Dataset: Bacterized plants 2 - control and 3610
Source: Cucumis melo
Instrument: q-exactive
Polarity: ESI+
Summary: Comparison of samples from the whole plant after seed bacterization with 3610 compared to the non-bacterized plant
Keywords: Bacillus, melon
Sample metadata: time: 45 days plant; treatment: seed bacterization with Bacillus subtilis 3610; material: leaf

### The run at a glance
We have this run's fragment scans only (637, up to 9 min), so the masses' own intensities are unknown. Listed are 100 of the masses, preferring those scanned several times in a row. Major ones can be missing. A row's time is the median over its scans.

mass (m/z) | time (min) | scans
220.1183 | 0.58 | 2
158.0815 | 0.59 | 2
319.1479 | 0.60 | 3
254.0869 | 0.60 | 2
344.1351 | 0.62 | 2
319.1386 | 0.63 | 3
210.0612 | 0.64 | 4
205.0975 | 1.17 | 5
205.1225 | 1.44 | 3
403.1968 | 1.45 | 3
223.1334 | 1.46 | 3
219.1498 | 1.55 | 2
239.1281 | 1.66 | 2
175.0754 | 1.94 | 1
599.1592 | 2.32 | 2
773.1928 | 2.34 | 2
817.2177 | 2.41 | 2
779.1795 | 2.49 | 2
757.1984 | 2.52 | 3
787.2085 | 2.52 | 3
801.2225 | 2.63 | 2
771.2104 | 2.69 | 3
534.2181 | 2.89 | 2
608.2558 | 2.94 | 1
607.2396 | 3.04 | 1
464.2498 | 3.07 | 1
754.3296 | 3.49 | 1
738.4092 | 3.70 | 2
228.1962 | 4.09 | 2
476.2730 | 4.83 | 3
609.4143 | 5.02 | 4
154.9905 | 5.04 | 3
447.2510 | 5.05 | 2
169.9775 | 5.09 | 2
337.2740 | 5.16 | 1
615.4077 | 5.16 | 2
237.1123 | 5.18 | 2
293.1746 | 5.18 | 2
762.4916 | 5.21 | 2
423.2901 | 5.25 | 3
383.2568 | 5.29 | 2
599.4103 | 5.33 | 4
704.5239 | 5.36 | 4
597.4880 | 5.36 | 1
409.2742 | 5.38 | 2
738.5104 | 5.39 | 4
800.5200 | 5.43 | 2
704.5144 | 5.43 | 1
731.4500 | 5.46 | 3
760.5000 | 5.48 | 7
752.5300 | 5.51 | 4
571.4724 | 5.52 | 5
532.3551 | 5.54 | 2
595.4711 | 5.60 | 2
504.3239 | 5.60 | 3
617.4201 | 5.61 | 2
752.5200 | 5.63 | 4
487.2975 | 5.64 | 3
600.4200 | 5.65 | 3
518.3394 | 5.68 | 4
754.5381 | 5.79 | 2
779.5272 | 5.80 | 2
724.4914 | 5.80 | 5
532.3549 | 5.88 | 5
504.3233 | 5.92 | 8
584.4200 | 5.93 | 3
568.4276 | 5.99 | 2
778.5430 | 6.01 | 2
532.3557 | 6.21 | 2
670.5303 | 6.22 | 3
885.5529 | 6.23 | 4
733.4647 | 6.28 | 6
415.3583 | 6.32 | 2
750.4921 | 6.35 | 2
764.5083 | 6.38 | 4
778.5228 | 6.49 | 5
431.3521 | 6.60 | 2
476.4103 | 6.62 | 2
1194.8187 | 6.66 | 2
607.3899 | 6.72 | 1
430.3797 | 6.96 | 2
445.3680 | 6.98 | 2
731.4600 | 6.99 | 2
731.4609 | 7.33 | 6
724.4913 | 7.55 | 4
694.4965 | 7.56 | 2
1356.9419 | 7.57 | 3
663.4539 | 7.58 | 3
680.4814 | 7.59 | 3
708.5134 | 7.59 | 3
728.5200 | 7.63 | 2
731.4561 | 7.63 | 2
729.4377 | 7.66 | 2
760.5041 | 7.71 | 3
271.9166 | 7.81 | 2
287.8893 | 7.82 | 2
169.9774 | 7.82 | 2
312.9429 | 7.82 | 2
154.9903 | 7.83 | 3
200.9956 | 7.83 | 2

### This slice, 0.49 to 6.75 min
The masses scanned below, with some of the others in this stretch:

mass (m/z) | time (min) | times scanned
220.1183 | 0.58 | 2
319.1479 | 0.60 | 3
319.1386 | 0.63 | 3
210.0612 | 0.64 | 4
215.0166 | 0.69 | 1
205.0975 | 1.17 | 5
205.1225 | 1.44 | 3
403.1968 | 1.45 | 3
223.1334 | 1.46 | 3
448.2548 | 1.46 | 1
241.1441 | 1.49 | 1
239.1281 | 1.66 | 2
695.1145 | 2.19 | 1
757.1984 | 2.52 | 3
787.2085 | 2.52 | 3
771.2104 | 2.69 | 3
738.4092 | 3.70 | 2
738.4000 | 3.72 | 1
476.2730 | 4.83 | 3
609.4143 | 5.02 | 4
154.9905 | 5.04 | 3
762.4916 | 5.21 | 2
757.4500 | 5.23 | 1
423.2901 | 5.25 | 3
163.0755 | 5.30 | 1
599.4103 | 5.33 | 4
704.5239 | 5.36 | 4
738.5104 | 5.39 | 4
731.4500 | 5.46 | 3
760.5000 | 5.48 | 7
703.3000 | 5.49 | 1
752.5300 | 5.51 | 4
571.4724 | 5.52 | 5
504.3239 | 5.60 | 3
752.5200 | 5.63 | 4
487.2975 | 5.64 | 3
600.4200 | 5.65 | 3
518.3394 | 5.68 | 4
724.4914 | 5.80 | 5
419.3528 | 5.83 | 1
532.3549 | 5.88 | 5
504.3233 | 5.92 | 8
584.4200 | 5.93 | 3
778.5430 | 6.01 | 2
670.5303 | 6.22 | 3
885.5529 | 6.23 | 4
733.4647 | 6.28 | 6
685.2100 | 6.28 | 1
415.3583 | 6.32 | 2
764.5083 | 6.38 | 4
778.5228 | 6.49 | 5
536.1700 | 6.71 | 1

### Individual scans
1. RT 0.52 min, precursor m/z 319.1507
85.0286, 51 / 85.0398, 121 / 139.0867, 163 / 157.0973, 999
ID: Best ion formula, uncertain: C13H23N2O7+.
Peak assignments:
  157.0973 C7H13N2O2+
  139.0867 C7H11N2O+
  85.0398 C3H5N2O+
  85.0286 C4H5O2+

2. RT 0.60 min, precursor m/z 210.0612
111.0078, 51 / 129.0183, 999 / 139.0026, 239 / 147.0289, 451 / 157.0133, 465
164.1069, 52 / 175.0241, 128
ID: Level 2: Citric acid | C6H8O7 | [M+NH4]+ | C(=O)(O)CC(O)(CC(=O)O)C(=O)O. Belongs to Carboxylic acids and derivatives.
Peak assignments:
  175.0241 C6H7O6+ (H2O + NH3 lost)
  157.0133 C6H5O5+ (2 H2O + NH3 lost)
  147.0289 C5H7O5+ (CH5NO2 lost)
  129.0183 C5H5O4+
  111.0078 C5H3O3+

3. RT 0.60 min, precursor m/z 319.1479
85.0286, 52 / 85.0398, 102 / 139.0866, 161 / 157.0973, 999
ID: Best formula C17H22N2O2S as [M+H]+; not identified further.
Peak assignments:
  157.0973 C7H13N2O2+
  139.0866 C7H11N2O+
  85.0398 C3H5N2O+
  85.0286 C4H5O2+

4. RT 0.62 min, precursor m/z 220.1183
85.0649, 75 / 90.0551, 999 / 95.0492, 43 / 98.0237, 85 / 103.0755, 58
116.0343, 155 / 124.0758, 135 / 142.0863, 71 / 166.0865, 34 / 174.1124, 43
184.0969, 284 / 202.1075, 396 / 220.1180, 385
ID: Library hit: pantothenic acid; C9H17NO5; [M+H]+; CC(C)(CO)C(O)C(=O)NCCC(=O)O. (Organic oxygen compounds / Organooxygen compounds).
Peak assignments:
  220.1180 precursor
  202.1075 C9H16NO4+ (H2O lost)
  184.0969 C9H14NO3+ (2 H2O lost)
  174.1124 C8H16NO3+ (CH2O2 lost)
  166.0865 C9H12NO2+ (3 H2O lost)
  142.0863 C7H12NO2+ (C2H6O3 lost)
  124.0758 C7H10NO+
  116.0343 C4H6NO3+ (piece *C(=O)NCCC(=O)O)
  103.0755 C5H11O2+ (piece *C(O)C(C)(C)CO)
  98.0237 C4H4NO2+
  95.0492 C6H7O+
  90.0551 C3H8NO2+
  85.0649 C5H9O+

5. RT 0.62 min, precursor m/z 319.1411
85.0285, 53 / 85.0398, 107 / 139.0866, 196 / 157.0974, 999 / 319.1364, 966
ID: Low-mass fragments fit 157.0974 C7H13N2O2+, 139.0866 C7H11N2O+, 85.0398 C3H5N2O+, 85.0285 C4H5O2+. Formula candidates: C15H19N4O4+, score 0.26. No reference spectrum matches.

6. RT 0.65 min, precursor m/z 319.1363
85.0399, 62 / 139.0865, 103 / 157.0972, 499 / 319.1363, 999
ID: Best ion formula, uncertain: C12H24NaO8+. Another ion of the same compound would help confirm this.

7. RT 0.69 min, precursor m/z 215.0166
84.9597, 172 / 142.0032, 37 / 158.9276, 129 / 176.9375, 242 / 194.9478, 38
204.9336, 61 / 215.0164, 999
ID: Appears at about the same time as scan 2, and together they fit one molecule, C6H8O7, as [M+NH4]+ there and [M+Na]+ here. That would make the ion C6H8NaO7+.

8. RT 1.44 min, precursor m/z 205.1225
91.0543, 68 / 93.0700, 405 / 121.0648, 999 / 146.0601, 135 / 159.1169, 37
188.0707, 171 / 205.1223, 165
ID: Ion formula C13H17O2+; adduct and structure open. This scan alone may not settle the call.
Peak assignments:
  205.1223 precursor
  121.0648 C8H9O+ (C5H8O lost)
  93.0700 C7H9+
  91.0543 C7H7+

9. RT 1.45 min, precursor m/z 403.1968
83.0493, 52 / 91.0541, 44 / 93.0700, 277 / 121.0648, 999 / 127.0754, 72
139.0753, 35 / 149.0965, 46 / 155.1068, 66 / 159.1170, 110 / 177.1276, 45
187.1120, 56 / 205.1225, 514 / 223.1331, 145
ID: Ion C19H31O9+, likely [M+H]+ of C19H30O9; structure open.
Peak assignments:
  223.1331 C13H19O3+
  205.1225 C13H17O2+
  187.1120 C13H15O+
  177.1276 C12H17O+
  159.1170 C12H15+
  155.1068 C9H15O2+
  149.0965 C10H13O+
  127.0754 C7H11O2+
  121.0648 C8H9O+
  93.0700 C7H9+
  91.0541 C7H7+
  83.0493 C5H7O+

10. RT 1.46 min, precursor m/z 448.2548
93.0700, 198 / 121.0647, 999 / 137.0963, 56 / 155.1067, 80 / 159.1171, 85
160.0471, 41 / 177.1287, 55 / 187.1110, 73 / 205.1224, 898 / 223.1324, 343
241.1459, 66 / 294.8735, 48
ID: Best ion formula, uncertain: C21H38NO9+.
Peak assignments:
  223.1324 C13H19O3+
  205.1224 C13H17O2+
  187.1110 C13H15O+
  159.1171 C12H15+
  155.1067 C9H15O2+
  137.0963 C9H13O+
  121.0647 C8H9O+
  93.0700 C7H9+

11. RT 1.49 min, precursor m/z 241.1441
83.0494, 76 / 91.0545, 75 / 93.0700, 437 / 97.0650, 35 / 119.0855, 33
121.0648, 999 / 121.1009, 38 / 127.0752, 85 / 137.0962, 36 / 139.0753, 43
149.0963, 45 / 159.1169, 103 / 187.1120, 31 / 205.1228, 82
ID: Ion C13H21O4+, likely [M+H]+ of C13H20O4; structure open.
Peak assignments:
  205.1228 C13H17O2+ (2 H2O lost)
  159.1169 C12H15+
  149.0963 C10H13O+ (C3H8O3 lost)
  139.0753 C8H11O2+
  127.0752 C7H11O2+
  121.0648 C8H9O+
  93.0700 C7H9+
  91.0545 C7H7+
  83.0494 C5H7O+

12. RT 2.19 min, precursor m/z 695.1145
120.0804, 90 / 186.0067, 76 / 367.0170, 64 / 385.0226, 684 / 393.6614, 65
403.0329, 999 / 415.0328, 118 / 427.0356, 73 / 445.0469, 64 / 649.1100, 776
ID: Precursor loses CH2O2 to 649.1100. Low-mass fragments fit 120.0804 C8H10N+. Formula candidates: C35H23N2O14+, score 0.21. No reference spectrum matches.

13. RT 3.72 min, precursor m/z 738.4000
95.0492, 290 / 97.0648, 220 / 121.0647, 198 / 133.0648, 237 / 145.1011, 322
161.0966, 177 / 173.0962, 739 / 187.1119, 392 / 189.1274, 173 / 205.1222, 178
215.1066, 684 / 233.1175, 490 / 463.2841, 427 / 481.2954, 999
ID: Low-mass fragments fit 145.1011 C11H13+, 121.0647 C8H9O+, 97.0648 C6H9O+, 95.0492 C6H7O+. Formula candidates: C45H56NO8+, score 0.32. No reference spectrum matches.

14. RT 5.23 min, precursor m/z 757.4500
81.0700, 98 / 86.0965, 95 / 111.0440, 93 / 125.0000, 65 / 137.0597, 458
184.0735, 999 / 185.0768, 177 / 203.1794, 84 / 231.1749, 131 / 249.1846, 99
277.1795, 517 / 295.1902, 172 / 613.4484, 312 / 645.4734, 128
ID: Low-mass fragments fit 111.0440 C6H7O2+, 86.0965 C5H12N+, 81.0700 C6H9+. No confident formula. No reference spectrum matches.

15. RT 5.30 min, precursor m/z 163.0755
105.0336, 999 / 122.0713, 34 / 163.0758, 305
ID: Ion C10H11O2+, likely [M+H]+ of C10H10O2; structure open.
Peak assignments:
  163.0758 precursor
  105.0336 C7H5O+ (C3H6O lost)
Ranked candidates for C10H10O2 [M+H]+:
  Allyl benzoate, C=CCOC(=O)c1ccccc1, p=0.17
  Benzoylacetone, CC(=O)CC(=O)c1ccccc1, p=0.09
  none of these, p=0.74

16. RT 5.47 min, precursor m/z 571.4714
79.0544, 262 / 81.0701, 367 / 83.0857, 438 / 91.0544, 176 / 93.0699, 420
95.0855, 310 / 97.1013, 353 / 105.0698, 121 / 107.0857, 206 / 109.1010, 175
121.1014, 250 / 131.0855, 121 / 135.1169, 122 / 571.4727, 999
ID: Best ion formula, uncertain: C37H63O4+.
Peak assignments:
  571.4727 precursor
  135.1169 C10H15+
  131.0855 C10H11+
  121.1014 C9H13+
  109.1010 C8H13+
  107.0857 C8H11+
  105.0698 C8H9+
  97.1013 C7H13+
  95.0855 C7H11+
  93.0699 C7H9+
  91.0544 C7H7+
  83.0857 C6H11+
  81.0701 C6H9+
  79.0544 C6H7+

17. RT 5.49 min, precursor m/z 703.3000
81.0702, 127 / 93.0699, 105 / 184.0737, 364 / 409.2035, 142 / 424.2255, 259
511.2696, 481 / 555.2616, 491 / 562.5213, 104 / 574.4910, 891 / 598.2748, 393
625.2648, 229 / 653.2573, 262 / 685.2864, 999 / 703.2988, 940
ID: Low-mass fragments fit 93.0699 C7H9+, 81.0702 C6H9+. No confident formula. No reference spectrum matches.

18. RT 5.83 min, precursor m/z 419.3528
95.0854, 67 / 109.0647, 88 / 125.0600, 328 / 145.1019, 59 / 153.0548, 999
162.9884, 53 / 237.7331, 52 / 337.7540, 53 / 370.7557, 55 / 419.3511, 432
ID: Best ion formula, uncertain: C27H47O3+. Class: Prenol lipids.
Peak assignments:
  419.3511 precursor
  153.0548 C8H9O3+
  145.1019 C11H13+
  125.0600 C7H9O2+
  109.0647 C7H9O+
  95.0854 C7H11+
Ranked candidates for C27H46O3 [M+H]+:
  methyl 4-nonadecoxybenzoate, CCCCCCCCCCCCCCCCCCCOc1ccc(C(=O)OC)cc1, p=0.09
  7alpha,25-dihydroxycholesterol, CC(CCCC(C)(C)O)C1CCC2C3C(O)C=C4CC(O)CCC4(C)C3CCC12C, p=0.03
  none of these, p=0.88

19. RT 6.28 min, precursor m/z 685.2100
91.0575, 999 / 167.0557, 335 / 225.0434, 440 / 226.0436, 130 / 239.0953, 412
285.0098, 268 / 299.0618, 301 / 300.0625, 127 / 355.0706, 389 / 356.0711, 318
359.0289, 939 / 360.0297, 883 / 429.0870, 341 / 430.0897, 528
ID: No confident formula. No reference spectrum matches.

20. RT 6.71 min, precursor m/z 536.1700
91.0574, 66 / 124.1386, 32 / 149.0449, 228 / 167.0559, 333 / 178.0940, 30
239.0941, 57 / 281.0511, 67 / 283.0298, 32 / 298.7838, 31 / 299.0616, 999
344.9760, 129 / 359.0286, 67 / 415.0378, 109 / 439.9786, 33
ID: Likely siloxane background ion.

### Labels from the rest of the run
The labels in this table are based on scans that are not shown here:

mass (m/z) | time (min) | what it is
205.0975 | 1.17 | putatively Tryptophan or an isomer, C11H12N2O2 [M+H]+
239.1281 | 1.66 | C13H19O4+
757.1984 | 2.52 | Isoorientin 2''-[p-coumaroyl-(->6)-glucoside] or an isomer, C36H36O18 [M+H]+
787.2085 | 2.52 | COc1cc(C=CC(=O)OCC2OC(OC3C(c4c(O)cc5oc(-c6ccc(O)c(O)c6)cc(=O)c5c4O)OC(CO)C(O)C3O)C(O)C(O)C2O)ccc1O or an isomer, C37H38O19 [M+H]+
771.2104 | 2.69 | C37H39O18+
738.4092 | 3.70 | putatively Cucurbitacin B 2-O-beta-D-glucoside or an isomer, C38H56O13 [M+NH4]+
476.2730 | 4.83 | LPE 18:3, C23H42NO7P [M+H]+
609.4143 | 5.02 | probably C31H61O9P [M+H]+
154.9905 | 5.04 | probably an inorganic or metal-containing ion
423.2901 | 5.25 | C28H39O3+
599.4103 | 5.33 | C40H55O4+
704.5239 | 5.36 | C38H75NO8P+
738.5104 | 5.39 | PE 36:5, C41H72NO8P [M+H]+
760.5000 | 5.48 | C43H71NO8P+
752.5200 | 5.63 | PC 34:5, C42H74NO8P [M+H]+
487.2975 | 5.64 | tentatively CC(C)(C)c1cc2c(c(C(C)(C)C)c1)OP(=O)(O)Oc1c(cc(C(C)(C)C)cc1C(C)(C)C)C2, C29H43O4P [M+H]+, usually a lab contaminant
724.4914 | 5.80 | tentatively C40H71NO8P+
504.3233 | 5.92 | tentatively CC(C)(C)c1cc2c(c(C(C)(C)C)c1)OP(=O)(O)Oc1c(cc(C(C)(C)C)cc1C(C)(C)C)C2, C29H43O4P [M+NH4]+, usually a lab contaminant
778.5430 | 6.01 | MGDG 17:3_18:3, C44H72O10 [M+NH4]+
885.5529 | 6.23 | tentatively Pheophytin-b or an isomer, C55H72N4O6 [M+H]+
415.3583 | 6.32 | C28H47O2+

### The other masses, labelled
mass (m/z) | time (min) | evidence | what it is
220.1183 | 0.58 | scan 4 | putatively pantothenic acid, C9H17NO5 [M+H]+
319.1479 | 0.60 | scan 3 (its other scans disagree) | probably C17H22N2O2S [M+H]+
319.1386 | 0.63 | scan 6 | tentatively C12H24NaO8+
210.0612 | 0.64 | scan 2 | putatively Citric acid, C6H8O7 [M+NH4]+
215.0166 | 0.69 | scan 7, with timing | probably [M+Na]+ of the molecule that gives 210.0612 (putatively Citric acid)
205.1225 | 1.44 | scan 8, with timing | probably [M+H-2H2O]+ of the molecule that gives 241.1441 (C13H20O4)
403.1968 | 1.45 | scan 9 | probably C19H30O9 [M+H]+
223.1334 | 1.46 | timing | probably [M+H-H2O]+ of the molecule that gives 241.1441 (C13H20O4)
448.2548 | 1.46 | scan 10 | tentatively C21H38NO9+
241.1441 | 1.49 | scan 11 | probably C13H20O4 [M+H]+
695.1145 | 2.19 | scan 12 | unknown
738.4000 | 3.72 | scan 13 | unknown
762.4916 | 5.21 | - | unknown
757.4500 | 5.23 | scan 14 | unknown
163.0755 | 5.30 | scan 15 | probably C10H10O2 [M+H]+
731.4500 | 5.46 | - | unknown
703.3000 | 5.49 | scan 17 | unknown
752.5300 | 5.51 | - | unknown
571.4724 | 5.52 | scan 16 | tentatively C37H63O4+
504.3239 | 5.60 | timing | probably [M+NH4]+ of the molecule that gives 487.2975 (C29H43O4P), usually a lab contaminant
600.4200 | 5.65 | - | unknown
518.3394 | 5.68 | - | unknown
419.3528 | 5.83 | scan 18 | tentatively C27H47O3+
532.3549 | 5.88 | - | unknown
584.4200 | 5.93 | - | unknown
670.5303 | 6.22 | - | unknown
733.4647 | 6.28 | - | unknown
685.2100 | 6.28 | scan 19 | unknown
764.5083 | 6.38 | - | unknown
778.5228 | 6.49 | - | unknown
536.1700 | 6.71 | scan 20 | probably a siloxane background ion

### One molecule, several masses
- At 0.64 min, 2 masses probably come from one molecule, putatively Citric acid (C6H8O7): 210.0612 [M+NH4]+ and 215.0166 [M+Na]+.
- At 1.49 min, 3 masses probably come from one molecule, C13H20O4: 241.1441 [M+H]+, 223.1334 [M+H-H2O]+ and 205.1225 [M+H-2H2O]+.
- At 5.64 min, 2 masses probably come from one molecule, tentatively CC(C)(C)c1cc2c(c(C(C)(C)C)c1)OP(=O)(O)Oc1c(cc(C(C)(C)C)cc1C(C)(C)C)C2 (C29H43O4P), usually a lab contaminant: 487.2975 [M+H]+ and 504.3239 [M+NH4]+.